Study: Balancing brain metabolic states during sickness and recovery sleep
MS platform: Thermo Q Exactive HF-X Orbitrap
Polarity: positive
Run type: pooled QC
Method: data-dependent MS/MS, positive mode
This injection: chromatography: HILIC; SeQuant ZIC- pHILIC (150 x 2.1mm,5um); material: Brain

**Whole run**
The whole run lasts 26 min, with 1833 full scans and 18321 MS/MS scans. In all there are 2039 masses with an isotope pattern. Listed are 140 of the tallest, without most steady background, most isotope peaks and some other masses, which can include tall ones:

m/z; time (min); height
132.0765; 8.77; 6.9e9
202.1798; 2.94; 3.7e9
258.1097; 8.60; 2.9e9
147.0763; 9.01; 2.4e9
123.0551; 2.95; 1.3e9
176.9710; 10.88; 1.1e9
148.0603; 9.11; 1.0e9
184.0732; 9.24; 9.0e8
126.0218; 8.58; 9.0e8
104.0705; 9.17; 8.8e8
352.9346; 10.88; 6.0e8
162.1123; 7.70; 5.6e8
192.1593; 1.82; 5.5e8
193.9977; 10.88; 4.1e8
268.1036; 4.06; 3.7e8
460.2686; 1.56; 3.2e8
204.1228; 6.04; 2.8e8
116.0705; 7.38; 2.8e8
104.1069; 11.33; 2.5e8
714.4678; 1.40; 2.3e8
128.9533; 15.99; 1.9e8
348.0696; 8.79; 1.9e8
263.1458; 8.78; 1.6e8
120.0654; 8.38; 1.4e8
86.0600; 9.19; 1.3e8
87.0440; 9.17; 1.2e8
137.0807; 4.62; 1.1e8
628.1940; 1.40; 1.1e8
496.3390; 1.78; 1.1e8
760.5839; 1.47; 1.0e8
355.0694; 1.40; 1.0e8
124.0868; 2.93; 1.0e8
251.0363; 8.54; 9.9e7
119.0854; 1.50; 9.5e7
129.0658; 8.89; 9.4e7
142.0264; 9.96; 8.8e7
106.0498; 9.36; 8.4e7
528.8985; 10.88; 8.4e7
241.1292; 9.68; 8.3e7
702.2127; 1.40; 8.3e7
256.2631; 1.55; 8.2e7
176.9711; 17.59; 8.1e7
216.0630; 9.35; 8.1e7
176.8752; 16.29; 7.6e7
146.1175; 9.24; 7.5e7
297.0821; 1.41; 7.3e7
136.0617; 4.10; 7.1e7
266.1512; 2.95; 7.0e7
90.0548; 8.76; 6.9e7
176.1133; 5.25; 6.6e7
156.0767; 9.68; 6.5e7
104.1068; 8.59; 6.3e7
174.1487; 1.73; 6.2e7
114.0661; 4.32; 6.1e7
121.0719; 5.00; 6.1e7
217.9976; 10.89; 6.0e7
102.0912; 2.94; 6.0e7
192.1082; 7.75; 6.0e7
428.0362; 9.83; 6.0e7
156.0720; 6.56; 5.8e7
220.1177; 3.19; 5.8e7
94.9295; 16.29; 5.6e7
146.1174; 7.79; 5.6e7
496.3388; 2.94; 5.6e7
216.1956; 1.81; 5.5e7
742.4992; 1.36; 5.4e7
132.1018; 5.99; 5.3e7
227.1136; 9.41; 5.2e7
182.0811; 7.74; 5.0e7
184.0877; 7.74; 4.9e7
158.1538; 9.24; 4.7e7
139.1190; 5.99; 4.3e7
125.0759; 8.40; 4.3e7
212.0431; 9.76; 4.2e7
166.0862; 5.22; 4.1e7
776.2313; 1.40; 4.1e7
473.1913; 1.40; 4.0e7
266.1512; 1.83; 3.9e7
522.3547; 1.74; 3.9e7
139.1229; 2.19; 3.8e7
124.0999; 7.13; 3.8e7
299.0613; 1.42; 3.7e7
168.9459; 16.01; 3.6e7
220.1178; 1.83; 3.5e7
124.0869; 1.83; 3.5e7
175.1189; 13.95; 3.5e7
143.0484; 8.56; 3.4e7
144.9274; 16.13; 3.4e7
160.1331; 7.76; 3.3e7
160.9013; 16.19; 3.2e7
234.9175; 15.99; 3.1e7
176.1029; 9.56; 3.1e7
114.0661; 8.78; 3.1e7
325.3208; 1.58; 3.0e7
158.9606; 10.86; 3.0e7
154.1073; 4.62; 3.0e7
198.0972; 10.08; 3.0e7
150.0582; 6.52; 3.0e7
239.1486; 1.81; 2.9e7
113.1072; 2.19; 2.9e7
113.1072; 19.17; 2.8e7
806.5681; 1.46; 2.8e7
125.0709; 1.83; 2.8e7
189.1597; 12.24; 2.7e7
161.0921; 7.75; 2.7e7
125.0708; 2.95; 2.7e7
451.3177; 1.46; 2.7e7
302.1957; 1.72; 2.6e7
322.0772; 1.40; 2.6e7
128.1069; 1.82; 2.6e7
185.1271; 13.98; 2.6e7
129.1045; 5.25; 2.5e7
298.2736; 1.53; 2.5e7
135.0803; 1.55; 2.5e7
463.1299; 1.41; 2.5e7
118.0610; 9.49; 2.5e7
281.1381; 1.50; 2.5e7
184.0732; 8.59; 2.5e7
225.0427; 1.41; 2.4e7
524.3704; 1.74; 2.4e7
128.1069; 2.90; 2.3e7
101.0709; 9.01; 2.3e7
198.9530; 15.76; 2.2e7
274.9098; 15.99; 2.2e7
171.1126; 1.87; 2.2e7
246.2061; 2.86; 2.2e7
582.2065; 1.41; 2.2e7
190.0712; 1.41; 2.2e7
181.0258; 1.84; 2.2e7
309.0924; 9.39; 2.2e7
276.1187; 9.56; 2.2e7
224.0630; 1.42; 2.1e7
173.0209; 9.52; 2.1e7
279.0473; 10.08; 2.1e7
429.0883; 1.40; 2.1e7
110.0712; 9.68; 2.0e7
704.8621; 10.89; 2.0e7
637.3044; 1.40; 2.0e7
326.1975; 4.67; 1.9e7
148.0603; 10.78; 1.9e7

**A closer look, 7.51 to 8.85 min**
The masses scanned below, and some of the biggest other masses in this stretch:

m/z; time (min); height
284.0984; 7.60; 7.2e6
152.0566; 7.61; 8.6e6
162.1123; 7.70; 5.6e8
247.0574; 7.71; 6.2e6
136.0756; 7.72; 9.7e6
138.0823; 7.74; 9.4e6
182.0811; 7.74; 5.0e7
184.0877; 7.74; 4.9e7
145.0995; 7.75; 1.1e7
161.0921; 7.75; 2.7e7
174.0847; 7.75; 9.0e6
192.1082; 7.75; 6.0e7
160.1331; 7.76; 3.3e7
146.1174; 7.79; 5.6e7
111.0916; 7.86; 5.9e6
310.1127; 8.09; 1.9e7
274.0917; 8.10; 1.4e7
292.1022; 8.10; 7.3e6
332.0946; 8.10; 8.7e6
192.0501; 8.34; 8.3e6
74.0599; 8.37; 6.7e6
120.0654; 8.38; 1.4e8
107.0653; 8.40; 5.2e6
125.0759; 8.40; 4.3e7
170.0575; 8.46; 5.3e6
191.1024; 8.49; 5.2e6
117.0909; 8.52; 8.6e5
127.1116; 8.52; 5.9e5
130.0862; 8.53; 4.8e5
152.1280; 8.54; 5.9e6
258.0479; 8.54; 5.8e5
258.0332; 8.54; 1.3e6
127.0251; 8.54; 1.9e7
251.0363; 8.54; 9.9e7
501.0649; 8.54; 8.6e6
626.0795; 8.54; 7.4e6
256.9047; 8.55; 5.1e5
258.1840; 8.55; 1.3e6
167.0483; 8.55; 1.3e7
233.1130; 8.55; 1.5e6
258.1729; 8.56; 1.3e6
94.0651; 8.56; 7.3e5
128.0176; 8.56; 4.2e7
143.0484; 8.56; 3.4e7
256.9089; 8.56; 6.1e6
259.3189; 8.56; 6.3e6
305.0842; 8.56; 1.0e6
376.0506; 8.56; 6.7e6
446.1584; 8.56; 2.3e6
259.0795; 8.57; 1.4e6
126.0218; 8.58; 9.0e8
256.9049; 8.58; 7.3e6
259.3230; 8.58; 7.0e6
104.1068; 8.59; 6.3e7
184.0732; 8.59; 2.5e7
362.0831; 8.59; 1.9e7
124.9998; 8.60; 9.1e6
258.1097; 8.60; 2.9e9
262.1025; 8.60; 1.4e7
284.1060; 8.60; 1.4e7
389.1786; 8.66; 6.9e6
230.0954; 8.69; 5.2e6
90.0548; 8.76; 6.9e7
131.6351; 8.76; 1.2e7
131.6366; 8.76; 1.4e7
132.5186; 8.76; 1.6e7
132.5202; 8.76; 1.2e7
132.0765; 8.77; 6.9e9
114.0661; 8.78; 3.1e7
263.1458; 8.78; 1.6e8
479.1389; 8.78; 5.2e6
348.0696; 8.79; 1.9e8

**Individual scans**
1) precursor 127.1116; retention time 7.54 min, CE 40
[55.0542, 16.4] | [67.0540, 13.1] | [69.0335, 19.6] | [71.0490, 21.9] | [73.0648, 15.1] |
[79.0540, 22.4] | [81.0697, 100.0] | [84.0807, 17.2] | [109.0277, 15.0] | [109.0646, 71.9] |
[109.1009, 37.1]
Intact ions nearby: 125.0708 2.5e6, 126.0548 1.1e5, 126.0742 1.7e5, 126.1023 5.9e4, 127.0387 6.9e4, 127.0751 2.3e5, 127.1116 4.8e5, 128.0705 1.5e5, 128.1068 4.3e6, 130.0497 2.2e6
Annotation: Mass differences fit H2O to 109.1009, C2H6O to 81.0697, C4H8 to 71.0490. Low-mass fragments fit 109.1009 C8H13+, 84.0807 C5H10N+, 81.0697 C6H9+, 73.0648 C4H9O+, 71.0490 C4H7O+, 69.0335 C4H5O+, 67.0540 C5H7+, 55.0542 C4H7+. Often a marker: 84.0807 (lysine or pipecolate immonium); isomers are possible.

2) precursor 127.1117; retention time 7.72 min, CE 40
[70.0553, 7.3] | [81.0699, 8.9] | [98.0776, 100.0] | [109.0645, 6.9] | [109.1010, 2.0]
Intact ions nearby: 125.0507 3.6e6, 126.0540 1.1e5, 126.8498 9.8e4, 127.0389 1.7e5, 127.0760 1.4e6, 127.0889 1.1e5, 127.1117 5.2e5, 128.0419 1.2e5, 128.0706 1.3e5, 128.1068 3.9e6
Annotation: Ion formula probably C8H15O+. Much of the strong signal is not assigned to this ion. The spectrum may be mixed.

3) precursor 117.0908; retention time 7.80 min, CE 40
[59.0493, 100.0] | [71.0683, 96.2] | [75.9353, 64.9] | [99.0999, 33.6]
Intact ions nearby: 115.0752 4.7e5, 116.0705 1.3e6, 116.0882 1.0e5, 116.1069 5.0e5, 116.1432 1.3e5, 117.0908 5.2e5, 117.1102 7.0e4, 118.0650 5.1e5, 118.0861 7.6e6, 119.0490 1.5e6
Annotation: Ion formula C6H13O2+; adduct and structure open.

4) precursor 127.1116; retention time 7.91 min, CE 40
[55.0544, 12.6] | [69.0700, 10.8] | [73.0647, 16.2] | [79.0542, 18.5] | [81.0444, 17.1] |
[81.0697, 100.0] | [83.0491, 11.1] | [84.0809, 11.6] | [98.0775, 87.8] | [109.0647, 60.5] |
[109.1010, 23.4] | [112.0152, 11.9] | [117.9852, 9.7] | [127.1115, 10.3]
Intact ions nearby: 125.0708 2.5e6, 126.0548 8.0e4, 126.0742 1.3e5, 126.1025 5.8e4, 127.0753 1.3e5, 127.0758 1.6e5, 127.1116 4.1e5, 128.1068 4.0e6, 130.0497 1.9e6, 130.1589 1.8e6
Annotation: Mass differences fit H2O to 109.1010, C2H6O to 81.0697. Low-mass fragments fit 109.1010 C8H13+, 84.0809 C5H10N+, 83.0491 C5H7O+, 81.0697 C6H9+, 73.0647 C4H9O+, 69.0700 C5H9+, 55.0544 C4H7+.

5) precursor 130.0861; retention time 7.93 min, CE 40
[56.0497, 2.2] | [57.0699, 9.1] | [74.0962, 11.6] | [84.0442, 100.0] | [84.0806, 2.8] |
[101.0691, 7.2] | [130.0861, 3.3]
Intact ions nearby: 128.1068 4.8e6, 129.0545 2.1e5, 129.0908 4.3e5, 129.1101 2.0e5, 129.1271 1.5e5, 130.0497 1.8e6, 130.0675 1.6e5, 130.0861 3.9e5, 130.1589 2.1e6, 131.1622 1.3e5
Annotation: Likely formula C6H11NO2 ([M+H]+, ion C6H12NO2+). Estimated probability 0.90. Likely class: Carboxylic acids and derivatives. The spectrum may be mixed.
Possible structures for C6H11NO2 [M+H]+ (probability):
  Pipecolic acid, O=C(O)C1CCCCN1: 32%
  something else: 68%
Peaks:
  m/z 130.0861 precursor
  m/z 84.0442 C4H6NO+
  m/z 74.0962 C4H12N+
  m/z 57.0699 C4H9+

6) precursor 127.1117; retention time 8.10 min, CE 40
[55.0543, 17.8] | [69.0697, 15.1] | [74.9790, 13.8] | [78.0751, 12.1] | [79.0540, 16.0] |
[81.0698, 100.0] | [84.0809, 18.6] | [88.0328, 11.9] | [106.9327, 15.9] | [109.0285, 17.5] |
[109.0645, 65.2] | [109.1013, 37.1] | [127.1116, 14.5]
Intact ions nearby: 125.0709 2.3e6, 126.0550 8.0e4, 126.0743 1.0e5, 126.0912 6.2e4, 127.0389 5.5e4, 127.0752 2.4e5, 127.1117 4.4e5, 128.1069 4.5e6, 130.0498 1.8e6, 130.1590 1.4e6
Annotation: Mass differences fit H2O to 109.1013, C2H6O to 81.0698. Low-mass fragments fit 109.1013 C8H13+, 84.0809 C5H10N+, 81.0698 C6H9+, 69.0697 C5H9+, 55.0543 C4H7+. Often a marker: 84.0809 (lysine or pipecolate immonium); isomers are possible.

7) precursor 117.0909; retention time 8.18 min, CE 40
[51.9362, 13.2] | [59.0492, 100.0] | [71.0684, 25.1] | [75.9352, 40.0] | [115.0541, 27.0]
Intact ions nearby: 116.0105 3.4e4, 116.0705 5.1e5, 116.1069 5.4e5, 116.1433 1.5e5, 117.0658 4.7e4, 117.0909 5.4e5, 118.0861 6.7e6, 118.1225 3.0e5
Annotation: Ion formula C6H13O2+; adduct and structure open.

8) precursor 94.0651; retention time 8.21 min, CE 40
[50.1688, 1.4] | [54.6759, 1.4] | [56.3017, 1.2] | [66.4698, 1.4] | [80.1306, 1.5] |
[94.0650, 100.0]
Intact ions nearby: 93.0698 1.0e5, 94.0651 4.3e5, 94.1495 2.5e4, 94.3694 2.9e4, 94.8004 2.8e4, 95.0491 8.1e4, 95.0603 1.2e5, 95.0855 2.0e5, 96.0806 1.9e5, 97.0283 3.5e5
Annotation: Ion formula probably C6H8N+. Another ion of the same compound would help confirm this.

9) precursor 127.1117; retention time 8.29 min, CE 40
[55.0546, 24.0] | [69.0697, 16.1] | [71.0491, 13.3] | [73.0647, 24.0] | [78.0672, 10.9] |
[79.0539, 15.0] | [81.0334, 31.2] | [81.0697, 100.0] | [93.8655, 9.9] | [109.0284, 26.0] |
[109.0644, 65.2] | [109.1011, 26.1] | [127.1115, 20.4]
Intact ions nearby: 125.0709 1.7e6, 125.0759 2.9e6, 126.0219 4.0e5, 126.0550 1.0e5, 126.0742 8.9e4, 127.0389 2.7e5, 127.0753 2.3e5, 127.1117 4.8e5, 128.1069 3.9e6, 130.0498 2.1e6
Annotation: Likely formula C8H14O ([M+H]+, ion C8H15O+). Estimated probability 0.86. The spectrum may be mixed.
Peaks:
  m/z 127.1115 precursor
  m/z 109.1011 C8H13+
  m/z 81.0697 C6H9+
  m/z 79.0539 C6H7+
  m/z 73.0647 C4H9O+
  m/z 71.0491 C4H7O+
  m/z 69.0697 C5H9+
  m/z 55.0546 C4H7+

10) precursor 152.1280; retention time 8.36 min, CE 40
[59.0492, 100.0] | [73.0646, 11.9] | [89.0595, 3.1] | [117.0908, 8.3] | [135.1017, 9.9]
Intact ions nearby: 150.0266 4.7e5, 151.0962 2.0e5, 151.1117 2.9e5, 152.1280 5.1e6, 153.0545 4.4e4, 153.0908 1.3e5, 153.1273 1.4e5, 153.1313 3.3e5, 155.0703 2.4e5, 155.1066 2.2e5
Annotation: Likely formula C6H14O3 ([M+NH4]+, ion C6H18NO3+). Estimated probability 0.98.
Peaks:
  m/z 135.1017 C6H15O3+
  m/z 117.0908 C6H13O2+
  m/z 73.0646 C4H9O+
  m/z 59.0492 C3H7O+

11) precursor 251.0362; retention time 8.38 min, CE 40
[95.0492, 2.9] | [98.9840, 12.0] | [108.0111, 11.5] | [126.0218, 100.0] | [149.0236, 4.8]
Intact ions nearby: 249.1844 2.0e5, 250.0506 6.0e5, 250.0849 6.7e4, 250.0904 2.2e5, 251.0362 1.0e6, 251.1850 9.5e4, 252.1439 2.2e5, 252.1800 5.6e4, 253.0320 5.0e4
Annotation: Ion formula C4H15N2O6S2+; adduct and structure open. Estimated probability 0.98.
Peaks:
  m/z 126.0218 C2H8NO3S+
  m/z 108.0111 C2H6NO2S+

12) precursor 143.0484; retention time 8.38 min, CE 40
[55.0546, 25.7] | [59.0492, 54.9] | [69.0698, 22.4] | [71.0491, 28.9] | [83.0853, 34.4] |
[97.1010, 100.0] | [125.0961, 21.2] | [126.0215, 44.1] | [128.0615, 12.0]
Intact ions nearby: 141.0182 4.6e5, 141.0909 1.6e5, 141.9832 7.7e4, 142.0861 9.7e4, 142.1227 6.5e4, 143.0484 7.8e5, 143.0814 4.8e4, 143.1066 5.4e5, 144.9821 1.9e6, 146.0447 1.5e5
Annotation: Ion formula probably C2H11N2O3S+. Much of the strong signal is not assigned to this ion.

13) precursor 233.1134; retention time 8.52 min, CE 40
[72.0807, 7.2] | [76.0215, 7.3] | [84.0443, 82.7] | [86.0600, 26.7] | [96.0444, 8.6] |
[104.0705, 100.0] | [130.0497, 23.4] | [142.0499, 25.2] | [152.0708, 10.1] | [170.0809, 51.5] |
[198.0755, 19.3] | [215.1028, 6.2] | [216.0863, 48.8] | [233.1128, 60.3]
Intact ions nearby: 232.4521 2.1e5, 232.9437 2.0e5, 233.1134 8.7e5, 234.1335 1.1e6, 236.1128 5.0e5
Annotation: Tentatively CC(CNC(=O)CCC(N)C(=O)O)C(=O)O (C9H16N2O5, [M+H]+). Estimated probability 0.55. Likely class: Carboxylic acids and derivatives.
Possible structures for C9H16N2O5 [M+H]+ (probability):
  CC(CNC(=O)CCC(N)C(=O)O)C(=O)O: 55%
  gamma-Glutamyl-GABA, NC(CCC(=O)NCCCC(=O)O)C(=O)O: 14%
  something else: 31%
Peaks:
  m/z 233.1128 precursor
  m/z 216.0863 C9H14NO5+
  m/z 215.1028 C9H15N2O4+
  m/z 198.0755 C9H12NO4+
  m/z 170.0809 C8H12NO3+
  m/z 152.0708 C8H10NO2+
  m/z 142.0499 C6H8NO3+
  m/z 130.0497 C5H8NO3+
  m/z 104.0705 C4H10NO2+
  m/z 96.0444 C5H6NO+
  m/z 86.0600 C4H8NO+
  m/z 84.0443 C4H6NO+
  m/z 72.0807 C4H10N+

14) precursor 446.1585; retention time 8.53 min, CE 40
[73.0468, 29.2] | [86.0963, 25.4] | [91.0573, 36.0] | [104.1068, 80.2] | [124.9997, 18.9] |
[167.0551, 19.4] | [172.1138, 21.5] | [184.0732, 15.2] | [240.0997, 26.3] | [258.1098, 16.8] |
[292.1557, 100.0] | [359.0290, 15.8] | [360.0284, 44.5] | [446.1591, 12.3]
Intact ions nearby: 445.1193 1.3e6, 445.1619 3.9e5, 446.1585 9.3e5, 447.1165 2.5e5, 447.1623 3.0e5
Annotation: Low-mass fragments fit 104.1068 C5H14NO+, 86.0963 C5H12N+. Often a marker: 104.1068 (choline); isomers are possible.

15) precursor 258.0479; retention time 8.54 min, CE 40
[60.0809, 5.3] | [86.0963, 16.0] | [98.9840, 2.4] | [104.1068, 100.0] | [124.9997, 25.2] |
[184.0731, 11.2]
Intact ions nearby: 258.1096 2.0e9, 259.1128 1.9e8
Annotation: Tentative formulas, best first: C11H17BrNO+, score 0.13. The spectrum may be mixed.

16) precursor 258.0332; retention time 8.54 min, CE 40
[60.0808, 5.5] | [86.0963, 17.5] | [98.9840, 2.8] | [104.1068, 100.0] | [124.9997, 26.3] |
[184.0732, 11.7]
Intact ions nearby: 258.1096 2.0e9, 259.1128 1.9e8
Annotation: Unknown. The spectrum may be mixed.

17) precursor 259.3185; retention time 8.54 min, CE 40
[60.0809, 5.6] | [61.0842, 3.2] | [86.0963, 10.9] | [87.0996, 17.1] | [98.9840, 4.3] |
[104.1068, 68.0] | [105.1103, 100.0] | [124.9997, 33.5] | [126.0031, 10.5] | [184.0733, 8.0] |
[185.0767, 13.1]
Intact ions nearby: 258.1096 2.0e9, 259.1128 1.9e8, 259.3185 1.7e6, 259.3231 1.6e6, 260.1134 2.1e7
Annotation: Not annotated. The spectrum may be mixed.

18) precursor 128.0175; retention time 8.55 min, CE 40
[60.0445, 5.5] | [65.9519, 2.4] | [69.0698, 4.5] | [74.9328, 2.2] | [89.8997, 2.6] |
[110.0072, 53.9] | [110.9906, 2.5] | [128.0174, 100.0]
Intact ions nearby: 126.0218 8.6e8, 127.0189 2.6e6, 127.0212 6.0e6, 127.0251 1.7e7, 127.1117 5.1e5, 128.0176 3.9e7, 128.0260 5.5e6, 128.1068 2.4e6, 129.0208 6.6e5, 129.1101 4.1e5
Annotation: Mass differences fit H2O to 110.0072.

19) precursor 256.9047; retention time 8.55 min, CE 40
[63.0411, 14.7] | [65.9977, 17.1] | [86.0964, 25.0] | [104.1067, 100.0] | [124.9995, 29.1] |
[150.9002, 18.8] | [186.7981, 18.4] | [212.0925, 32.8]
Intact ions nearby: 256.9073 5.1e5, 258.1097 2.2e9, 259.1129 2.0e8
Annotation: Unknown.

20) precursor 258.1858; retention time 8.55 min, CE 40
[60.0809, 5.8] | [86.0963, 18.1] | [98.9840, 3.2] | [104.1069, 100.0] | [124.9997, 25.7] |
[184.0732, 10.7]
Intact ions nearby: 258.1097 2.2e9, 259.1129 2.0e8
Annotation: Low-mass fragments fit 86.0963 C5H12N+, 60.0809 C3H10N+. Tentative formulas, best first: C17H24NO+, score 0.34. The spectrum may be mixed.

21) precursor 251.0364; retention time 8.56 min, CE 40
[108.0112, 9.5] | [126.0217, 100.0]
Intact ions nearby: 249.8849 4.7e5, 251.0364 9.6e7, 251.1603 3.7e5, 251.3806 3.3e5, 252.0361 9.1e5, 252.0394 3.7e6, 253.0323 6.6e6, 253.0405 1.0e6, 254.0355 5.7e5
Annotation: Ion formula C4H15N2O6S2+; adduct and structure open. Estimated probability 0.96.
Peaks:
  m/z 126.0217 C2H8NO3S+
  m/z 108.0112 C2H6NO2S+

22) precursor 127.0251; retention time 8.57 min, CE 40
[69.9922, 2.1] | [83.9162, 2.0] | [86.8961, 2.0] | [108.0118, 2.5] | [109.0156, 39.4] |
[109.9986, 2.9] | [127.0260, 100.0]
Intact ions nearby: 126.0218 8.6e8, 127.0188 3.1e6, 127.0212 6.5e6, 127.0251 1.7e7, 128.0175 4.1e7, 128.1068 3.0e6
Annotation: Ion formula C2H8NO3S+; adduct and structure open. What was isolated is the M+1 isotope of that ion.

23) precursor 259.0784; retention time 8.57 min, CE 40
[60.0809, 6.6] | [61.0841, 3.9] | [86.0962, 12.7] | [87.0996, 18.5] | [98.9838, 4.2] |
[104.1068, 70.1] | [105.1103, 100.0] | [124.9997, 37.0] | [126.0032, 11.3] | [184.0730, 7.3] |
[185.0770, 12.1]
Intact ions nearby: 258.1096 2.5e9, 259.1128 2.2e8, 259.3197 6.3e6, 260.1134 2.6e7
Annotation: Not annotated. The spectrum may be mixed.

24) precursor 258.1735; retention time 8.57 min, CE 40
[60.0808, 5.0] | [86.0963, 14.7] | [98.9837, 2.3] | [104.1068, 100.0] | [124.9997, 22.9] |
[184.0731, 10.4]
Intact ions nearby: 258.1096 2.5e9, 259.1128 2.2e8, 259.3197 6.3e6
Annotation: Low-mass fragments fit 86.0963 C5H12N+. The spectrum may be mixed.

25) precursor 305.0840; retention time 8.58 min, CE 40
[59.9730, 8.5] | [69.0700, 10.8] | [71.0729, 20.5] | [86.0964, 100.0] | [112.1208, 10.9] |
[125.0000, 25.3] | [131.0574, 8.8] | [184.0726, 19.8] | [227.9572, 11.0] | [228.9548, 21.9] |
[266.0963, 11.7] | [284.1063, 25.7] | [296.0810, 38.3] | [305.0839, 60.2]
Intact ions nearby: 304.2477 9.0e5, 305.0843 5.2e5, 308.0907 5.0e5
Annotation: Low-mass fragments fit 86.0964 C5H12N+, 69.0700 C5H9+.

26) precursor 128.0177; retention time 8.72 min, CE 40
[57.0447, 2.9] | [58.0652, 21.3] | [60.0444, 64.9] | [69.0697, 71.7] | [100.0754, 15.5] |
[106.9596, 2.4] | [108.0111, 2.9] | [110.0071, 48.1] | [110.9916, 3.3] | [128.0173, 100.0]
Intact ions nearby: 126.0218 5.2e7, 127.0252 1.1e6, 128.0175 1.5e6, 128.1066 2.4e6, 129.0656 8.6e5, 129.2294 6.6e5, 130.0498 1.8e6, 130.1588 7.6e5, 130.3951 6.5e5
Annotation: Mass differences fit H2O to 110.0071. The spectrum may be mixed.

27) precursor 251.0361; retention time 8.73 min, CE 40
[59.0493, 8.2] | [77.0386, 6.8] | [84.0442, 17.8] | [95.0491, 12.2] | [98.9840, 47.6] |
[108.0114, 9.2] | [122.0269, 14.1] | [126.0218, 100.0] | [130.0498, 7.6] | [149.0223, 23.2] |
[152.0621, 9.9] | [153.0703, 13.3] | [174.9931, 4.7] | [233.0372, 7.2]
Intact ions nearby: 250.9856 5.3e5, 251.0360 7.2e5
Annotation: The ion at 126.0218 would be the monomer if this is a proton-bound dimer. Low-mass fragments fit 95.0491 C6H7O+, 77.0386 C6H5+.

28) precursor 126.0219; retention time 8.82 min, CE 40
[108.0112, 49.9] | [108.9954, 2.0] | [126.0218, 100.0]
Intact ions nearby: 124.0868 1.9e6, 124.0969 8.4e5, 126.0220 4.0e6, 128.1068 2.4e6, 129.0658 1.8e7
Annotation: [M+H]+ of C2H7NO3S: Taurine, NCCS(=O)(=O)O. Estimated probability 0.93. Likely class: Organic sulfonic acids and derivatives.
Possible structures for C2H7NO3S [M+H]+ (probability):
  Taurine, NCCS(=O)(=O)O: 93%
  something else: 7%
Peaks:
  m/z 126.0218 precursor
  m/z 108.0112 C2H6NO2S+

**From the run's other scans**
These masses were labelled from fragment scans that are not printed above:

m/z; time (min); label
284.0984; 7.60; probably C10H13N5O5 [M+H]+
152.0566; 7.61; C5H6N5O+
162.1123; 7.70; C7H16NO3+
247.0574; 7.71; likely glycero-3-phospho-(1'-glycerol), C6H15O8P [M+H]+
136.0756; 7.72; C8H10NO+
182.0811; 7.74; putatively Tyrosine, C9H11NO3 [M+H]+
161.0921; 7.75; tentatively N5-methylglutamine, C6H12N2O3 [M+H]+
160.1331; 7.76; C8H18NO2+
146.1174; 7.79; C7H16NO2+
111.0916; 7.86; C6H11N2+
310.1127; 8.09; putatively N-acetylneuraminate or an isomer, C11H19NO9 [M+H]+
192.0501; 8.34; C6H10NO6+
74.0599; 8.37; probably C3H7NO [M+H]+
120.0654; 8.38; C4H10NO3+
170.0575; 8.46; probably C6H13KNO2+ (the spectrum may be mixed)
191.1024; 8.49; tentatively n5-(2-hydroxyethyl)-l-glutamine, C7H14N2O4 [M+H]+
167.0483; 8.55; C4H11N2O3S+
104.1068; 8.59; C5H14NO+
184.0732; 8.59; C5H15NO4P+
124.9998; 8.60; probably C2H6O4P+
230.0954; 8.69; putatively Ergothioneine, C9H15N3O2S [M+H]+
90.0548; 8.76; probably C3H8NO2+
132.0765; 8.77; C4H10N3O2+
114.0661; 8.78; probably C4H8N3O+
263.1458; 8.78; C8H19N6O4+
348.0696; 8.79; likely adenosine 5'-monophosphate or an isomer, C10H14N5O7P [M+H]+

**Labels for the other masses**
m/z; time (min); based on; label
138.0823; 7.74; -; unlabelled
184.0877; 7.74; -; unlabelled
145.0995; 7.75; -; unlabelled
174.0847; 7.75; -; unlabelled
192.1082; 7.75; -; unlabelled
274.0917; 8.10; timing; probably [M+H-2H2O]+ of the molecule that gives 310.1127 (putatively N-acetylneuraminate or an isomer)
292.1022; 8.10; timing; probably [M+H-H2O]+ of the molecule that gives 310.1127 (putatively N-acetylneuraminate or an isomer)
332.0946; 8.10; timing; probably [M+Na]+ of the molecule that gives 310.1127 (putatively N-acetylneuraminate or an isomer)
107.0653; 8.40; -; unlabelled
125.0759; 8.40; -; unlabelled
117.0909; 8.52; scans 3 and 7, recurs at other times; probably C6H13O2+ (perhaps background, or a peak's tail)
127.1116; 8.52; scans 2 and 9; probably C8H14O [M+H]+ (the spectrum may be mixed)
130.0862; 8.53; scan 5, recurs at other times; probably C6H11NO2 [M+H]+ (the spectrum may be mixed) (perhaps background, or a peak's tail)
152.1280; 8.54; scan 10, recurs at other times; probably C6H14O3 [M+NH4]+ (perhaps background, or a peak's tail)
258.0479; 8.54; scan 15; unlabelled
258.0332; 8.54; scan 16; unlabelled
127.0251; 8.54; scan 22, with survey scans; probably an isotope peak of 126.0218
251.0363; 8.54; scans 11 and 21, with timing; probably [2M+H]+ of the molecule that gives 126.0218 (Taurine)
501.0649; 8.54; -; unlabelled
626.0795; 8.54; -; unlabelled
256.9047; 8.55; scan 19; unlabelled
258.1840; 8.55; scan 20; unlabelled
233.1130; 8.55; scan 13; tentatively CC(CNC(=O)CCC(N)C(=O)O)C(=O)O, C9H16N2O5 [M+H]+
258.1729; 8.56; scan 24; unlabelled
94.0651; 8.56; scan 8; tentatively C6H8N+
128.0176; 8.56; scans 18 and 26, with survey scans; probably an isotope peak of 126.0218
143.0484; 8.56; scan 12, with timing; probably [M+NH4]+ of the molecule that gives 126.0218 (Taurine)
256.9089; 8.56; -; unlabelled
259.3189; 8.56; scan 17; unlabelled
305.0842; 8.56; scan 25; unlabelled
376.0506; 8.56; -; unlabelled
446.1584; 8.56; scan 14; unlabelled
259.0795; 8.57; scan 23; unlabelled
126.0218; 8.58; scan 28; Taurine, C2H7NO3S [M+H]+
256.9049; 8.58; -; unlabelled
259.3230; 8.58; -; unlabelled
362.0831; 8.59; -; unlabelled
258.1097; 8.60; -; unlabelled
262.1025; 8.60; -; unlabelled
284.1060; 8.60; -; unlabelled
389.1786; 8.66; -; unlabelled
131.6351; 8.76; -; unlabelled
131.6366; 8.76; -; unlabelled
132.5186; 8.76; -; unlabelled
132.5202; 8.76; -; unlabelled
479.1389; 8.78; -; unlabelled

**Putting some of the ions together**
- At 8.09 min, 4 masses probably come from one molecule, putatively N-acetylneuraminate or an isomer (C11H19NO9): 310.1127 [M+H]+, 332.0946 [M+Na]+, 292.1022 [M+H-H2O]+ and 274.0917 [M+H-2H2O]+.
- At 8.58 min, 3 masses probably come from one molecule, Taurine (C2H7NO3S): 126.0218 [M+H]+, 143.0484 [M+NH4]+ and 251.0363 [2M+H]+.